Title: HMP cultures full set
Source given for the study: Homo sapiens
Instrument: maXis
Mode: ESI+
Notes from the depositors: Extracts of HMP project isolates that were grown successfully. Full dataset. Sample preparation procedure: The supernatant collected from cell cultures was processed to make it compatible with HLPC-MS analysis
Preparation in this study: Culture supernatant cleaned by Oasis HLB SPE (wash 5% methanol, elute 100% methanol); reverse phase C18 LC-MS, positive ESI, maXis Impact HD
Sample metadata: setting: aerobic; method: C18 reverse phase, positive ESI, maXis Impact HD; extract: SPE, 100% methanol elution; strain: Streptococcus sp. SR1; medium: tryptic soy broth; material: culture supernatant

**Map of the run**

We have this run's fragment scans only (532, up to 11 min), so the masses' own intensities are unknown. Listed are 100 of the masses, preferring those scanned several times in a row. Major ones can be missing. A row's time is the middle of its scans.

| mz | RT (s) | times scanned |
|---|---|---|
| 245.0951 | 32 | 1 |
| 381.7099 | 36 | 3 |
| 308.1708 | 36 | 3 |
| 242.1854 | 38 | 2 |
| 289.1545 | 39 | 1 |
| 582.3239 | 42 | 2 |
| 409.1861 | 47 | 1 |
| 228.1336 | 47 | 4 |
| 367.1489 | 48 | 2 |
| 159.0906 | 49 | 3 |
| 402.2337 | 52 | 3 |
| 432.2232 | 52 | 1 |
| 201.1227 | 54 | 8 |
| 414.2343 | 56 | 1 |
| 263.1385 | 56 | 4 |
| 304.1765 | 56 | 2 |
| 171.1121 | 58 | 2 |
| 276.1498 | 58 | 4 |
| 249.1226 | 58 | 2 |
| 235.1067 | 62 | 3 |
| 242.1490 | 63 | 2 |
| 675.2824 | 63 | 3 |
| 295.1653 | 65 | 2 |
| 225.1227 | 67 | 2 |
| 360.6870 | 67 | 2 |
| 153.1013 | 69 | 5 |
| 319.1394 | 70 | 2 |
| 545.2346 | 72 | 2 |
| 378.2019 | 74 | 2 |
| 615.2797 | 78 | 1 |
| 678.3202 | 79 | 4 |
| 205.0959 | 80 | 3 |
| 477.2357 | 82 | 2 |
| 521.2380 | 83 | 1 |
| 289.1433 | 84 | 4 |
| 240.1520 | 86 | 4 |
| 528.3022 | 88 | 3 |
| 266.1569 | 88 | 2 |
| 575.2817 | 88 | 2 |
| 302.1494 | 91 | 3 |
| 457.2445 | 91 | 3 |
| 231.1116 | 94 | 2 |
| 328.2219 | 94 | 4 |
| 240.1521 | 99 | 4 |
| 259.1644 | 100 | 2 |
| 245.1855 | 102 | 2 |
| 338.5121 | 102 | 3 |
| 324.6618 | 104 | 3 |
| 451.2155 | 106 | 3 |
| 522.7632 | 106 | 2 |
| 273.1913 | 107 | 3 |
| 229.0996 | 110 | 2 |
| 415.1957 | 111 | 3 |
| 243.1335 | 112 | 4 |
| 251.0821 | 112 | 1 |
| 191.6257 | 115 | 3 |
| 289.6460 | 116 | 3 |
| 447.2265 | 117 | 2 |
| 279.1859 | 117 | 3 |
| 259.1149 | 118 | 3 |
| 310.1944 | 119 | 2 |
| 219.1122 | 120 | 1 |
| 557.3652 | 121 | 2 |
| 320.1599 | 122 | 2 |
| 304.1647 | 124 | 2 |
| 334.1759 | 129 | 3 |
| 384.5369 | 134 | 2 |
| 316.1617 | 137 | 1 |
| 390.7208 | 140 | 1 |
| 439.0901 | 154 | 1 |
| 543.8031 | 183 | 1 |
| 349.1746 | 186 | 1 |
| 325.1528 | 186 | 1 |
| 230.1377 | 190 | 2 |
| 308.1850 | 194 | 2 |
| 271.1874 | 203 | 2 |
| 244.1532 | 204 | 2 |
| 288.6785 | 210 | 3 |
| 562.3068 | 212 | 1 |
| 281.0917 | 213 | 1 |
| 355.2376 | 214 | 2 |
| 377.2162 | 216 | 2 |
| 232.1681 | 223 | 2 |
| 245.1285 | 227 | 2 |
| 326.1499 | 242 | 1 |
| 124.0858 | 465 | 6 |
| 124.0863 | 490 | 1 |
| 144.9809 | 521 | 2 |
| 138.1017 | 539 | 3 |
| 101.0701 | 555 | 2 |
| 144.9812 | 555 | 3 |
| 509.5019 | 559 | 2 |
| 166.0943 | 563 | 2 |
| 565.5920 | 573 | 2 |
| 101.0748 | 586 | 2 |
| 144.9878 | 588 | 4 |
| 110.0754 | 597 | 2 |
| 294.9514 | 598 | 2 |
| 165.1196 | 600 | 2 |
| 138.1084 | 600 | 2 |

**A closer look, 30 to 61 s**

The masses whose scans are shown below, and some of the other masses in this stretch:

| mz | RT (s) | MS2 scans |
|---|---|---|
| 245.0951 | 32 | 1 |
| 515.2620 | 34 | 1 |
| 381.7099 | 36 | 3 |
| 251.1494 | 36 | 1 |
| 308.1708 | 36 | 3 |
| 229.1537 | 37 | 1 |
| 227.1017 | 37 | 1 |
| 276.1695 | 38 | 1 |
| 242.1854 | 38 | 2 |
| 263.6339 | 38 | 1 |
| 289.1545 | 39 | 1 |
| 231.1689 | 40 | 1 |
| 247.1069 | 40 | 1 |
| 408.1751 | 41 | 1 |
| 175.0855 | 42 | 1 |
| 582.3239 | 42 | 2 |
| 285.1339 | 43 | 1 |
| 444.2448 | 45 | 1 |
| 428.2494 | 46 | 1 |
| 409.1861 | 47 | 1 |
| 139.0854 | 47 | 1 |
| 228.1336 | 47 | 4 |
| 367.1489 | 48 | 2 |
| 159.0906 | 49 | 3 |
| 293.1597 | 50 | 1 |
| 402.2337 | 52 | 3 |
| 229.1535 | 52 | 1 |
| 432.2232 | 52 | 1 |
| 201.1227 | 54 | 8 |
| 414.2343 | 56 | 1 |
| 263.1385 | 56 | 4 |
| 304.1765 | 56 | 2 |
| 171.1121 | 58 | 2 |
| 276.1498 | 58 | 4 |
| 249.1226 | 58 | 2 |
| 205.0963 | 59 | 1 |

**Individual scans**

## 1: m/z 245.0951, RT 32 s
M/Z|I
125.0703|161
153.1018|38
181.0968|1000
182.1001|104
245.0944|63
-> Tentatively Cyclo(L-Pro-OMet), C[S+]([O-])CCC1NC(=O)C2CCCN2C1=O or a related isomer (C10H16N2O3S, [M+H]+).
Peak assignments:
125.0703 = C6H9N2O+
181.0968 = C9H13N2O2+
245.0944 = precursor

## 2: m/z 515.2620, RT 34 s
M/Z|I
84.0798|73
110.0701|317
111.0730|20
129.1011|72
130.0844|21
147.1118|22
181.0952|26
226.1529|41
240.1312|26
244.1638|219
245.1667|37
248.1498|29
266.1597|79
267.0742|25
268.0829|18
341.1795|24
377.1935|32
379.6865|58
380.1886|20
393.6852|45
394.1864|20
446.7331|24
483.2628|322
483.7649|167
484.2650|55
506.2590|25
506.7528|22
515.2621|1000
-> Low-mass fragments fit 147.1118 C6H15N2O2+, 84.0798 C5H10N+. Possible markers: 84.0798 (lysine or pipecolate immonium). No formula scored well. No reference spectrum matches.

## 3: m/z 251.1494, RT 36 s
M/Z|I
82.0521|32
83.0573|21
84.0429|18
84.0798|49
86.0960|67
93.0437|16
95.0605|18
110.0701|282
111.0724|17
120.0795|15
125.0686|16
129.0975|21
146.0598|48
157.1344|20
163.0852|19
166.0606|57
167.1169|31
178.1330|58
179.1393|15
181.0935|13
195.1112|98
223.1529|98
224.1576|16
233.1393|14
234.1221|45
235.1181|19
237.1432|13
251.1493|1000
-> Tentatively Cyclo(histidyl-leucyl), CC(C)CC1NC(=O)C(Cc2cnc[nH]2)NC1=O or a related isomer (C12H18N4O2, [M+H]+).
Possible structures for C12H18N4O2 [M+H]+ (probability):
Cyclo(histidyl-leucyl), CC(C)CC1NC(=O)C(Cc2cnc[nH]2)NC1=O, p=43%
not listed, p=57%
Peak assignments:
84.0798 = C5H10N+
86.0960 = C5H12N+
93.0437 = C5H5N2+
95.0605 = C5H7N2+
110.0701 = C5H8N3+
146.0598 = C9H8NO+
163.0852 = C9H11N2O+
166.0606 = C7H8N3O2+
167.1169 = C9H15N2O+
178.1330 = C10H16N3+
195.1112 = C10H15N2O2+
233.1393 = C12H17N4O+
234.1221 = C12H16N3O2+
235.1181 = C11H15N4O2+
251.1493 = precursor

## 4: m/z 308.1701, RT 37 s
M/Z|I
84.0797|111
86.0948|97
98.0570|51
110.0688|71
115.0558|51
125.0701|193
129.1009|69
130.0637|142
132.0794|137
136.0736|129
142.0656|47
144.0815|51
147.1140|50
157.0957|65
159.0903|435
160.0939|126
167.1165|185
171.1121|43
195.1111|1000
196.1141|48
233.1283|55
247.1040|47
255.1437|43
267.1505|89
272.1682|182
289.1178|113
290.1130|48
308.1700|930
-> Likely formula C14H21N5O3 ([M+H]+, ion C14H22N5O3+). A better scan would help confirm this.
Peak assignments:
84.0797 = C5H10N+
125.0701 = C6H9N2O+
129.1009 = C6H13N2O+
130.0637 = C9H8N+
132.0794 = C9H10N+
136.0736 = C6H8N4+•
142.0656 = C10H8N+
144.0815 = C10H10N+
157.0957 = C7H13N2O2+
159.0903 = C10H11N2+
167.1165 = C9H15N2O+
171.1121 = C8H15N2O2+
233.1283 = C13H17N2O2+
255.1437 = C11H19N4O3+
308.1700 = precursor

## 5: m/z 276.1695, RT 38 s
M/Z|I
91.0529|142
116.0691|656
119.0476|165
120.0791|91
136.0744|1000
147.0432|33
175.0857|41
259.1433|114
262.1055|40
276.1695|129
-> Likely formula C15H21N3O2 ([M+H]+, ion C15H22N3O2+).
Possible structures for C15H21N3O2 [M+H]+ (probability):
3-(4-aminobutyl)-6-benzylpiperazine-2,5-dione, NCCCCC1NC(=O)C(Cc2ccccc2)NC1=O, p=22%
CC(C)C1(C)N=C(C(N)Cc2ccc(O)cc2)NC1=O, p=6%
not listed, p=72%
Peak assignments:
91.0529 = C7H7+
116.0691 = C5H10NO2+
136.0744 = C8H10NO+
175.0857 = C10H11N2O+
259.1433 = C15H19N2O2+
276.1695 = precursor

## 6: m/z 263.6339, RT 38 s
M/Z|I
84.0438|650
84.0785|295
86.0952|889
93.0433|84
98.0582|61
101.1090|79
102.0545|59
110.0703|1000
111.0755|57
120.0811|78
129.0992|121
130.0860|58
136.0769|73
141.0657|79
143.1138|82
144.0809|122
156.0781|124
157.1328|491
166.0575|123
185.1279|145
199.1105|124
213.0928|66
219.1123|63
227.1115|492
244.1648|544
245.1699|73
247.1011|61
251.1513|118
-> No formula scored well. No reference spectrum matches.

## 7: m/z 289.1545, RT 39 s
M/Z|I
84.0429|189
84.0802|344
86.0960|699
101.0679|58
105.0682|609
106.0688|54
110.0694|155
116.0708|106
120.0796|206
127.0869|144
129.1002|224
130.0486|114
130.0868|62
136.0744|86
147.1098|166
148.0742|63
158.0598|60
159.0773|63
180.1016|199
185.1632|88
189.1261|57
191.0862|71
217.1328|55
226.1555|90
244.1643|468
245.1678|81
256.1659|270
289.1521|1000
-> Ion formula probably C16H21N2O3+.
Possible structures for C16H20N2O3 [M+H]+ (probability):
Cc1cc(=O)oc2cc(NC(=O)C(N)CC(C)C)ccc12, p=17%
not listed, p=83%
Peak assignments:
84.0429 = C4H6NO+
84.0802 = C5H10N+
86.0960 = C5H12N+
116.0708 = C5H10NO2+
127.0869 = C6H11N2O+
130.0486 = C5H8NO3+
130.0868 = C6H12NO2+
136.0744 = C8H10NO+
148.0742 = C9H10NO+
158.0598 = C10H8NO+
180.1016 = C10H14NO2+
189.1261 = C13H17O+
191.0862 = C15H11+
217.1328 = C13H17N2O+
289.1521 = precursor

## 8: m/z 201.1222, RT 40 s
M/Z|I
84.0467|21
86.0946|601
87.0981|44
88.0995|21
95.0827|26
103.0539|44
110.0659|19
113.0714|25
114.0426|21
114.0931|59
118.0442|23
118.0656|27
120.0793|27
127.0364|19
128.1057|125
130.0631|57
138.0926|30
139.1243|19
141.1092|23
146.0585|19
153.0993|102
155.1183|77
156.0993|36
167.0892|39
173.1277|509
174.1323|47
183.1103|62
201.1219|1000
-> The ion is C9H17N2O3+. A better scan would help confirm this.

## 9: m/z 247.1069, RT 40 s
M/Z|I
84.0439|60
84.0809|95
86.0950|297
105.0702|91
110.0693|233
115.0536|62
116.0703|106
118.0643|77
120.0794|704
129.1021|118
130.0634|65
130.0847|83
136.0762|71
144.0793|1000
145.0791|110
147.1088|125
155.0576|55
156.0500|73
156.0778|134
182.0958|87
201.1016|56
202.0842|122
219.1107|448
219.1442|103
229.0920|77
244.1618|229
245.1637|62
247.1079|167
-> Ion formula probably C13H15N2O3+.
Peak assignments:
84.0439 = C4H6NO+
84.0809 = C5H10N+
105.0702 = C8H9+
115.0536 = C9H7+
116.0703 = C5H10NO2+
118.0643 = C8H8N+
136.0762 = C8H10NO+
144.0793 = C10H10N+
201.1016 = C12H13N2O+
202.0842 = C12H12NO2+
219.1107 = C12H15N2O2+
247.1079 = precursor

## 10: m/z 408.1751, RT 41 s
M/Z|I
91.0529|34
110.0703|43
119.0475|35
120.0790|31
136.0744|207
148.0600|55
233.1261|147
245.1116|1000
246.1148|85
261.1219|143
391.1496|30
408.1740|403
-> [M+H]+ of C19H25N3O7; probably Tyr-Pro-Glu, NC(Cc1ccc(O)cc1)C(=O)N1CCCC1C(=O)NC(CCC(=O)O)C(=O)O or a near isomer.
Peak assignments:
110.0703 = C5H8N3+
136.0744 = C8H10NO+
148.0600 = C5H10NO4+
233.1261 = C13H17N2O2+
245.1116 = C10H17N2O5+
261.1219 = C14H17N2O3+
408.1740 = precursor

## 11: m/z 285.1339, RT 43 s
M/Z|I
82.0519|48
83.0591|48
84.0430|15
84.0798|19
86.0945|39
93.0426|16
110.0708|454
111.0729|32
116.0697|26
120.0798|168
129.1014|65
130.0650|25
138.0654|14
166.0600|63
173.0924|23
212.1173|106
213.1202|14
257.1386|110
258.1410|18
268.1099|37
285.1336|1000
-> Tentatively CYCLO(-HIS-PHE), O=C1NC(Cc2cnc[nH]2)C(=O)NC1Cc1ccccc1 or a related isomer (C15H16N4O2, [M+H]+).
Peak assignments:
83.0591 = C4H7N2+
84.0798 = C5H10N+
110.0708 = C5H8N3+
116.0697 = C5H10NO2+
130.0650 = C9H8N+
166.0600 = C7H8N3O2+
212.1173 = C13H14N3+
257.1386 = C14H17N4O+
285.1336 = precursor

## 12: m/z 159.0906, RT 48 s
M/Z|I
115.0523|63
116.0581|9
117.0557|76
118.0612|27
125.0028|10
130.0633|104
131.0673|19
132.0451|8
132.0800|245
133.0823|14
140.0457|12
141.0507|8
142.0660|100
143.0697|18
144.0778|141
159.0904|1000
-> The ion is C10H11N2+. A better scan would help confirm this.

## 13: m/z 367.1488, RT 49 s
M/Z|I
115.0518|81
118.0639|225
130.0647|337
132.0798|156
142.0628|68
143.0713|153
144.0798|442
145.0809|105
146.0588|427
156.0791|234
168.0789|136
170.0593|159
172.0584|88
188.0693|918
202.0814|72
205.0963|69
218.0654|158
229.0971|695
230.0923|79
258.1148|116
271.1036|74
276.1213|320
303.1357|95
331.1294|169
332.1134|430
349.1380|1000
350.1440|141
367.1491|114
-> [M+H]+ of C17H22N2O7; probably 1-beta-D-Glucopyranosyl-L-tryptophan, NC(Cc1cn(C2OC(CO)C(O)C(O)C2O)c2ccccc12)C(=O)O or a near isomer.
Peak assignments:
118.0639 = C8H8N+
130.0647 = C9H8N+
132.0798 = C9H10N+
143.0713 = C10H9N+•
144.0798 = C10H10N+
146.0588 = C9H8NO+
156.0791 = C11H10N+
168.0789 = C9H12O3+•
170.0593 = C11H8NO+
188.0693 = C11H10NO2+
205.0963 = C11H13N2O2+
218.0654 = C8H12NO6+
229.0971 = C13H13N2O2+
276.1213 = C15H18NO4+
331.1294 = C17H19N2O5+
332.1134 = C17H18NO6+
349.1380 = C17H21N2O6+
367.1491 = precursor

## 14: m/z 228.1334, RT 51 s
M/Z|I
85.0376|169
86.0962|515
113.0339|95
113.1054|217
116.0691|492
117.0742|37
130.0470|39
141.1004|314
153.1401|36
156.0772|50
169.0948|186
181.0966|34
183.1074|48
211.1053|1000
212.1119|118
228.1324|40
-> The ion is C10H18N3O3+. A better scan would help confirm this.

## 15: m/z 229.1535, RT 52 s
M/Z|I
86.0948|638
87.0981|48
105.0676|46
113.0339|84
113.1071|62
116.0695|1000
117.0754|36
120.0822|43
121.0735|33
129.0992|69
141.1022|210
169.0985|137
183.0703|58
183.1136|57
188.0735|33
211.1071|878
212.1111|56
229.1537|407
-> The ion is C11H21N2O3+. A better scan would help confirm this.

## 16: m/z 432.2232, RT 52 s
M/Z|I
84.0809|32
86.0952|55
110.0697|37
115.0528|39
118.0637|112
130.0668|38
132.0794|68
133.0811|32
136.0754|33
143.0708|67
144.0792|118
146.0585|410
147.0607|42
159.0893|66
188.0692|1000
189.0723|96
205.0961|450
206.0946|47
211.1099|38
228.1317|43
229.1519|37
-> Tentatively CC(C)CC(NC(=O)C(N)CC(N)=O)C(=O)NC(Cc1c[nH]c2ccccc12)C(=O)O or a related isomer (C21H29N5O5, [M+H]+). Likely class: Polypeptides.
Possible structures for C21H29N5O5 [M+H]+ (probability):
CC(C)CC(NC(=O)C(N)CC(N)=O)C(=O)NC(Cc1c[nH]c2ccccc12)C(=O)O, p=23%
CCC(C)C(NC(=O)C(N)CC(N)=O)C(=O)NC(Cc1c[nH]c2ccccc12)C(=O)O, p=7%
not listed, p=70%
Peak assignments:
86.0952 = C5H12N+
118.0637 = C8H8N+
132.0794 = C9H10N+
143.0708 = C7H11O3+
144.0792 = C10H10N+
188.0692 = C11H10NO2+
205.0961 = C11H13N2O2+
206.0946 = C15H12N+

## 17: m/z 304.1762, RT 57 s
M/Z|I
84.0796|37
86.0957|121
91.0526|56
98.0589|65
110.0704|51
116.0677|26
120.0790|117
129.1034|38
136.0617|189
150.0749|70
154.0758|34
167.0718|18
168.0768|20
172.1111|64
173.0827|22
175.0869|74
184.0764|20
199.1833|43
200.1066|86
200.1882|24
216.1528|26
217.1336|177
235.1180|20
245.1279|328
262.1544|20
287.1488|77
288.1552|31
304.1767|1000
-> Tentatively N=C(N)NCCCC1NC(=O)C(Cc2ccccc2)NC1=O or a related isomer (C15H21N5O2, [M+H]+). A better scan would help confirm this.
Peak assignments:
84.0796 = C5H10N+
86.0957 = C5H12N+
98.0589 = C5H8NO+
110.0704 = C5H8N3+
136.0617 = C5H6N5+
168.0768 = C7H10N3O2+
172.1111 = C12H14N+
173.0827 = C9H9N4+
175.0869 = C10H11N2O+
184.0764 = C12H10NO+
200.1066 = C13H14NO+
217.1336 = C13H17N2O+
235.1180 = C11H15N4O2+
245.1279 = C14H17N2O2+
262.1544 = C14H20N3O2+
287.1488 = C15H19N4O2+
304.1767 = precursor

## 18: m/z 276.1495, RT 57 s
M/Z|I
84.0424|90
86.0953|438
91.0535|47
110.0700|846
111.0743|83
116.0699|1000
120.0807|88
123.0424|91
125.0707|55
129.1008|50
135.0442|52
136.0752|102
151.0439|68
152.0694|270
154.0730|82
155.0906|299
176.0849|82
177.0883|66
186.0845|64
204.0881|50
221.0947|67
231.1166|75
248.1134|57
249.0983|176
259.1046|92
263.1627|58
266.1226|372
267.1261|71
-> Low-mass fragments fit 86.0953 C5H12N+. Possible markers: 86.0953 (leucine or isoleucine immonium). No formula scored well. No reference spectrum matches.

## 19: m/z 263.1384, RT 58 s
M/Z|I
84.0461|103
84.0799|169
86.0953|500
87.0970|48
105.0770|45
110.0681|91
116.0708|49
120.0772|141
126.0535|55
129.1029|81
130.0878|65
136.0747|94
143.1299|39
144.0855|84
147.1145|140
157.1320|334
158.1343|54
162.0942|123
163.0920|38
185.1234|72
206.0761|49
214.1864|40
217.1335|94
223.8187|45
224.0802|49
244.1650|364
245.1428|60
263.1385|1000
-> Ion formula probably C14H19N2O3+. A better scan would help confirm this.

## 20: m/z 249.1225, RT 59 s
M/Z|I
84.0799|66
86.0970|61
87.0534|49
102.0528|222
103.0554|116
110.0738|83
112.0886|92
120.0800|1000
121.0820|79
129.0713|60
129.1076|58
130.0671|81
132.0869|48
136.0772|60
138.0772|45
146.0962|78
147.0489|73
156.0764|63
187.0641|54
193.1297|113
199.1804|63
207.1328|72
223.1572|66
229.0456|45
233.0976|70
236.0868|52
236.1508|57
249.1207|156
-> Likely formula C13H16N2O3 ([M+H]+, ion C13H17N2O3+).
Peak assignments:
84.0799 = C5H10N+
86.0970 = C5H12N+
146.0962 = C10H12N+
249.1207 = precursor

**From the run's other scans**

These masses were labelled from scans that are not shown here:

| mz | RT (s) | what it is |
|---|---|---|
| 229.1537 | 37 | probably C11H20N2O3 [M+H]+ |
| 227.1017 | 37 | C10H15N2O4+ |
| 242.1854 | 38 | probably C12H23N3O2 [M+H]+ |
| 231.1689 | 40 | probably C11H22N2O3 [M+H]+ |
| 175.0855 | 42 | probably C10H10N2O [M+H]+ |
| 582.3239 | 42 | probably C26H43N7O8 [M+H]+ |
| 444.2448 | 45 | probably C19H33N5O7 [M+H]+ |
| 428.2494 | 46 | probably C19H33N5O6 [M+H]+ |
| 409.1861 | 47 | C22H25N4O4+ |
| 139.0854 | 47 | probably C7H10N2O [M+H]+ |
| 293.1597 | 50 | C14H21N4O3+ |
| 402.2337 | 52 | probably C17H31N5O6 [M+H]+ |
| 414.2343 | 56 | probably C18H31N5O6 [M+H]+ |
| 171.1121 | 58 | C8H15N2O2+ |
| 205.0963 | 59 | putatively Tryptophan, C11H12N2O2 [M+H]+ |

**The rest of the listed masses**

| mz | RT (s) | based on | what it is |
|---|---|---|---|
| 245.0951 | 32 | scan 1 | tentatively Cyclo(L-Pro-OMet) or an isomer, C10H16N2O3S [M+H]+ |
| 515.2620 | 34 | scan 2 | unassigned |
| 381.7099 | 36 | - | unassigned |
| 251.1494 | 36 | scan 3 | tentatively Cyclo(histidyl-leucyl) or an isomer, C12H18N4O2 [M+H]+ |
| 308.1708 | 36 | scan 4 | probably C14H21N5O3 [M+H]+ |
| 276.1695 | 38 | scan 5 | probably C15H21N3O2 [M+H]+ |
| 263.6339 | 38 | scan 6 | unassigned |
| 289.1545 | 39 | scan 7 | tentatively C16H21N2O3+ |
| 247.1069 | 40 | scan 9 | tentatively C13H15N2O3+ |
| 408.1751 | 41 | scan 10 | likely Tyr-Pro-Glu or an isomer, C19H25N3O7 [M+H]+ |
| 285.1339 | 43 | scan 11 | tentatively CYCLO(-HIS-PHE) or an isomer, C15H16N4O2 [M+H]+ |
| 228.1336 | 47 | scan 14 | probably C10H18N3O3+ |
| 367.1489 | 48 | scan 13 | likely 1-beta-D-Glucopyranosyl-L-tryptophan or an isomer, C17H22N2O7 [M+H]+ |
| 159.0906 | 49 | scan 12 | probably C10H11N2+ |
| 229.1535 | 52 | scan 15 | probably C11H21N2O3+ |
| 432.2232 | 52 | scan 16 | tentatively CC(C)CC(NC(=O)C(N)CC(N)=O)C(=O)NC(Cc1c[nH]c2ccccc12)C(=O)O or an isomer, C21H29N5O5 [M+H]+ |
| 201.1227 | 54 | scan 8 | probably C9H17N2O3+ |
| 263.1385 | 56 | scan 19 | tentatively C14H19N2O3+ |
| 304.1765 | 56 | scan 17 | tentatively N=C(N)NCCCC1NC(=O)C(Cc2ccccc2)NC1=O or an isomer, C15H21N5O2 [M+H]+ |
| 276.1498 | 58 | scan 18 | unassigned |
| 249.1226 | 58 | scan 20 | probably C13H16N2O3 [M+H]+ |